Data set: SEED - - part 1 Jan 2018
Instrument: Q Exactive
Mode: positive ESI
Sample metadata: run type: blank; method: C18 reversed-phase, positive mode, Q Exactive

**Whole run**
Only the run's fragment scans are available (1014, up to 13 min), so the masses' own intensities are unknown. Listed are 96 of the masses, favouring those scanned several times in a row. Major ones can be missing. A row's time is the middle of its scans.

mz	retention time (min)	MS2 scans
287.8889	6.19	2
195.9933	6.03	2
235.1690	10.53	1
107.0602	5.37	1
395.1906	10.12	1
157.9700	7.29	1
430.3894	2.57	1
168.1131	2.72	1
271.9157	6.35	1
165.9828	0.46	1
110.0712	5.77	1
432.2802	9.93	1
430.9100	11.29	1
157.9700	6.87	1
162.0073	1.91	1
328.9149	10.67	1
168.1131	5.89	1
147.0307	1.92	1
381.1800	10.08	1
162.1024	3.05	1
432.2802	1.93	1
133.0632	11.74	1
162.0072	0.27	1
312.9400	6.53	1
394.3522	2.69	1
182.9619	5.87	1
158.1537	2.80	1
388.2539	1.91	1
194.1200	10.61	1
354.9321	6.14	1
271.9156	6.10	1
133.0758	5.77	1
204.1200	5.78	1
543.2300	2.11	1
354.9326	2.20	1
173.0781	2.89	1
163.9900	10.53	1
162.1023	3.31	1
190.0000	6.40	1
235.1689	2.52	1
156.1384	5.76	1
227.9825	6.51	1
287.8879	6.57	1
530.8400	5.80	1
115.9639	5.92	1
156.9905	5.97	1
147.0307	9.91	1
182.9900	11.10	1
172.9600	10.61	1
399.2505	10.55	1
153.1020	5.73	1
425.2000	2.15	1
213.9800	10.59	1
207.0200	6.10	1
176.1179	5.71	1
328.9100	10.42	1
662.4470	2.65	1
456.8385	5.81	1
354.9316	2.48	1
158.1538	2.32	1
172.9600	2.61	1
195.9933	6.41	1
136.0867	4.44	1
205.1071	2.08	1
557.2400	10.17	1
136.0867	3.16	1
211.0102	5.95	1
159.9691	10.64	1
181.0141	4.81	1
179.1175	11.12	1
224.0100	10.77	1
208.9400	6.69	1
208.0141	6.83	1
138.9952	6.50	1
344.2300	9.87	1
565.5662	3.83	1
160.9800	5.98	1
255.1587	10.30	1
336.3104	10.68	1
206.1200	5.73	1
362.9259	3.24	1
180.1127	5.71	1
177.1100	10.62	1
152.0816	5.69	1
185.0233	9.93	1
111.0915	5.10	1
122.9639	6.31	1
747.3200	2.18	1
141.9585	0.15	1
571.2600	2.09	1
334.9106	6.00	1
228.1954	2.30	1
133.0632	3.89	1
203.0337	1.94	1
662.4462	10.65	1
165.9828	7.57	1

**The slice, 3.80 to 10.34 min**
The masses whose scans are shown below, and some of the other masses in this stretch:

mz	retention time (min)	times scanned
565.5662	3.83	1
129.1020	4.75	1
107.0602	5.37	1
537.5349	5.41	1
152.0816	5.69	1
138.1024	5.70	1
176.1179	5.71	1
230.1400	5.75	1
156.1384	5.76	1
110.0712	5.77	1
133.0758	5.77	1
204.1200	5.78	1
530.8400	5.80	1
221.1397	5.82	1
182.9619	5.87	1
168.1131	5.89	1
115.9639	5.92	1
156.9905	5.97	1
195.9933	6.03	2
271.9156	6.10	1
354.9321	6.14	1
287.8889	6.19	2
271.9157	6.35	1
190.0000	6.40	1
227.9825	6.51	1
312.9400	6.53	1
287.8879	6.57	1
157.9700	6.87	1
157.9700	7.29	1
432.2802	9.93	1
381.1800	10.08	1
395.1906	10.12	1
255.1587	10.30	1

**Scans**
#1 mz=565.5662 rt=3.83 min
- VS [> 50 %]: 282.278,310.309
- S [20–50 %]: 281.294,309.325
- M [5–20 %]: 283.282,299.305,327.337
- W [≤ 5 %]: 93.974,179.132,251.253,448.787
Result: C36H73N2O2+; most likely C36H72N2O2 as [M+H]+. No structure assigned. Likely class: Fatty Acyls.
Ranked candidates for C36H72N2O2 [M+H]+: N-[2-(hexadecanoylamino)ethyl]octadecanamide, CCCCCCCCCCCCCCCCCC(=O)NCCNC(=O)CCCCCCCCCCCCCCC (0.61); not listed (0.39)
Assigned peaks: 281.294 C18H37N2+; 282.278 C18H36NO+; 299.305 C18H39N2O+; 309.325 C20H41N2+; 310.309 C20H40NO+; 327.337 C20H43N2O+

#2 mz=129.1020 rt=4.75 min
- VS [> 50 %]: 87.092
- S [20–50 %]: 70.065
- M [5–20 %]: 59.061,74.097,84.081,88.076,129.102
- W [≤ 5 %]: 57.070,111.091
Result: C6H13N2O+; most likely C6H12N2O as [M+H]+. No structure assigned.
Assigned peaks: 57.070 C4H9+; 59.061 C2H7N2+; 70.065 C4H8N+; 74.097 C4H12N+; 84.081 C5H10N+; 87.092 C4H11N2+; 88.076 C4H10NO+; 111.091 C6H11N2+; 129.102 precursor

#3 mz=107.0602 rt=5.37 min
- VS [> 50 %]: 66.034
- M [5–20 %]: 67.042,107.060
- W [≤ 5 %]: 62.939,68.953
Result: The ion is C6H7N2+.
Assigned peaks: 66.034 C4H4N+; 107.060 precursor

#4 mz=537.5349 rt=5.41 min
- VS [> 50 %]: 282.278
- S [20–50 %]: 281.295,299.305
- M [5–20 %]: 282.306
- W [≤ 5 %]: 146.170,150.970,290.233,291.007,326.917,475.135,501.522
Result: C34H69N2O2+; most likely C34H68N2O2 as [M+H]+. No structure assigned. Likely class: Fatty Acyls.
Ranked candidates for C34H68N2O2 [M+H]+: N-[2-(hexadecanoylamino)ethyl]hexadecanamide, CCCCCCCCCCCCCCCC(=O)NCCNC(=O)CCCCCCCCCCCCCCC (0.62); 2-hexyl-N-[2-(2-hexyldecanoylamino)ethyl]decanamide, CCCCCCCCC(CCCCCC)C(=O)NCCNC(=O)C(CCCCCC)CCCCCCCC (0.04); not listed (0.34)
Assigned peaks: 281.295 C18H37N2+; 282.278 C18H36NO+; 299.305 C18H39N2O+

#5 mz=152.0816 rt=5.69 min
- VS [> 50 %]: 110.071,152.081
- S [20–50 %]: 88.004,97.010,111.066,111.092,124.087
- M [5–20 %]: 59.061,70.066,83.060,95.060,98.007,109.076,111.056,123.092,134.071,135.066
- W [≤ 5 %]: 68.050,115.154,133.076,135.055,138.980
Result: The ion is C7H10N3O+.
Assigned peaks: 59.061 C2H7N2+; 68.050 C4H6N+; 70.066 C4H8N+; 83.060 C4H7N2+; 95.060 C5H7N2+; 109.076 C6H9N2+; 110.071 C5H8N3+; 111.056 C5H7N2O+; 124.087 C6H10N3+; 134.071 C7H8N3+; 135.055 C7H7N2O+; 152.081 precursor

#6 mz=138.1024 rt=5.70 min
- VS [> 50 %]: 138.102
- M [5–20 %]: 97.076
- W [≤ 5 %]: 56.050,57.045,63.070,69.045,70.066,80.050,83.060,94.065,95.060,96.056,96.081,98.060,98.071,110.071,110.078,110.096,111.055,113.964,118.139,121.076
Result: The ion is C7H12N3+.
Assigned peaks: 56.050 C3H6N+; 57.045 C2H5N2+; 69.045 C3H5N2+; 70.066 C4H8N+; 80.050 C5H6N+; 83.060 C4H7N2+; 94.065 C6H8N+; 95.060 C5H7N2+; 96.056 C4H6N3+; 96.081 C6H10N+; 97.076 C5H9N2+; 98.071 C4H8N3+; 110.071 C5H8N3+; 121.076 C7H9N2+; 138.102 precursor

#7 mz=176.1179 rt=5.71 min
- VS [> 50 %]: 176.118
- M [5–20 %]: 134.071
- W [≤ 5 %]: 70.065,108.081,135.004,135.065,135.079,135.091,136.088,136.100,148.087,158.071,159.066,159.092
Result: The ion is C10H14N3+.
Assigned peaks: 70.065 C4H8N+; 108.081 C7H10N+; 134.071 C7H8N3+; 135.079 C7H9N3+•; 135.091 C8H11N2+; 136.088 C7H10N3+; 136.100 C8H12N2+•; 148.087 C8H10N3+; 159.092 C10H11N2+; 176.118 precursor

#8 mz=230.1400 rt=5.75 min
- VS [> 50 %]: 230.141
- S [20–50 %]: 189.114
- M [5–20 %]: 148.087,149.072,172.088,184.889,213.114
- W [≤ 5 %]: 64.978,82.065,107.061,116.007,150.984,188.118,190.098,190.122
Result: The ion is C12H16N5+.
Assigned peaks: 82.065 C5H8N+; 107.061 C6H7N2+; 148.087 C8H10N3+; 172.088 C10H10N3+; 188.118 C11H14N3+; 189.114 C10H13N4+; 213.114 C12H13N4+; 230.141 precursor

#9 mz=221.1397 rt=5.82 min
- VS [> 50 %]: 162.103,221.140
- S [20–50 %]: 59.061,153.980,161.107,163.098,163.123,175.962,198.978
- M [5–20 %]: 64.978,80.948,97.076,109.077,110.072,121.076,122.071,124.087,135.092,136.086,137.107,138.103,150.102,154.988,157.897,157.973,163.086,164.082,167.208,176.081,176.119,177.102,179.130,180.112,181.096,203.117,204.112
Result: The ion is C11H17N4O+. This ion alone may not settle the call.
Assigned peaks: 59.061 C2H7N2+; 97.076 C5H9N2+; 109.077 C6H9N2+; 110.072 C5H8N3+; 121.076 C7H9N2+; 122.071 C6H8N3+; 124.087 C6H10N3+; 135.092 C8H11N2+; 136.086 C7H10N3+; 137.107 C8H13N2+; 138.103 C7H12N3+; 150.102 C8H12N3+; 161.107 C10H13N2+; 162.103 C9H12N3+; 163.086 C9H11N2O+; 163.098 C8H11N4+; 163.123 C10H15N2+; 164.082 C8H10N3O+; 176.081 C9H10N3O+; 176.119 C10H14N3+; 177.102 C10H13N2O+; 179.130 C9H15N4+; 180.112 C9H14N3O+; 221.140 precursor

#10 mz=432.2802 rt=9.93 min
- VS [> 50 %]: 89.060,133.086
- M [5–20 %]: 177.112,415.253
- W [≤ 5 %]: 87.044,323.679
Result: Nonaethylene glycol, OCCOCCOCCOCCOCCOCCOCCOCCOCCO or a close isomer (C18H38O10, [M+NH4]+). Likely class: Organooxygen compounds.
Ranked candidates for C18H38O10 [M+NH4]+: Nonaethylene glycol, OCCOCCOCCOCCOCCOCCOCCOCCOCCO (0.44); not listed (0.56)
Assigned peaks: 89.060 C4H9O2+; 133.086 C6H13O3+; 177.112 C8H17O4+; 415.253 C18H39O10+

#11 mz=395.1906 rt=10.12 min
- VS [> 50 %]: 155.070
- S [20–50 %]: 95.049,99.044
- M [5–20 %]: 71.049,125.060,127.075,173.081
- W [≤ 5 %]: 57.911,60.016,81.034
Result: C17H31O10+; most likely C17H30O10 as [M+H]+. No structure assigned.
Ranked candidates for C17H30O10 [M+H]+: COCC1OC(OC2C3COC(O3)C(OC)C2OC)C(OC)C(OC)C1O (in silico) (0.10); COCC1OC(OC2C3COC(O3)C(O)C2OC)C(OC)C(OC)C1OC (in silico) (0.03); COCC1OC(OC2C=C(OC)C(O)OC2CO)C(OC)C(OC)C1OC (0.03); COCC1OC(OC2C3COC(O3)C(OC)C2OC)C(O)C(OC)C1OC (in silico) (0.03); not listed (0.81)
Assigned peaks: 71.049 C4H7O+; 81.034 C5H5O+; 95.049 C6H7O+; 99.044 C5H7O2+; 125.060 C7H9O2+; 127.075 C7H11O2+; 155.070 C8H11O3+; 173.081 C8H13O4+

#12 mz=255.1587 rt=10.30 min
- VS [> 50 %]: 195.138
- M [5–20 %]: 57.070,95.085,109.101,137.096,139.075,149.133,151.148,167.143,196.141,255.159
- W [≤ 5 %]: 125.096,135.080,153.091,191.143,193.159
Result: C14H23O4+; most likely C14H22O4 as [M+H]+. No structure assigned.
Assigned peaks: 57.070 C4H9+; 95.085 C7H11+; 109.101 C8H13+; 137.096 C9H13O+; 139.075 C8H11O2+; 149.133 C11H17+; 151.148 C11H19+; 167.143 C11H19O+; 191.143 C13H19O+; 195.138 C12H19O2+; 255.159 precursor

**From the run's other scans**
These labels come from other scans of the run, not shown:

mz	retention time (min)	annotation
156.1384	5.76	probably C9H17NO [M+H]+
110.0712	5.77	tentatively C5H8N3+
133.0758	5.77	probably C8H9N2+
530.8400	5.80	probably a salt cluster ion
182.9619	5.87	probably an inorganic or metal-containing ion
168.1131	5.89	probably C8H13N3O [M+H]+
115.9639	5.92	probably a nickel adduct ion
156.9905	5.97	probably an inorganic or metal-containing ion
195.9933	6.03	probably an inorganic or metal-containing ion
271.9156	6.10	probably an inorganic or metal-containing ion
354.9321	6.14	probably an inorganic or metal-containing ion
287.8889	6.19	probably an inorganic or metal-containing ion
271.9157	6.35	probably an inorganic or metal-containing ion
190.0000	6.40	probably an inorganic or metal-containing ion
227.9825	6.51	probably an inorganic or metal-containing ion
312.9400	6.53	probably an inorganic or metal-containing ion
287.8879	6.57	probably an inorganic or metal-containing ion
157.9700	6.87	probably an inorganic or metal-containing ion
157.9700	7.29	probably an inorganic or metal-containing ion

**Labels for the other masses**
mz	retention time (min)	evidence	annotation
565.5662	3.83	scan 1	probably C36H72N2O2 [M+H]+
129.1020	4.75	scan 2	probably C6H12N2O [M+H]+
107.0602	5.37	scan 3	C6H7N2+
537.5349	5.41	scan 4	probably C34H68N2O2 [M+H]+
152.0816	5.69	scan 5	C7H10N3O+
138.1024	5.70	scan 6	C7H12N3+
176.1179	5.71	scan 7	C10H14N3+
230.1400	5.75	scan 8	C12H16N5+
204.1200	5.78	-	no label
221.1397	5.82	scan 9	probably C11H17N4O+
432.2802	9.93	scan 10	Nonaethylene glycol or an isomer, C18H38O10 [M+NH4]+, usually a lab contaminant
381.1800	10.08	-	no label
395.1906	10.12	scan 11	probably C17H30O10 [M+H]+
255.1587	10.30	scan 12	probably C14H22O4 [M+H]+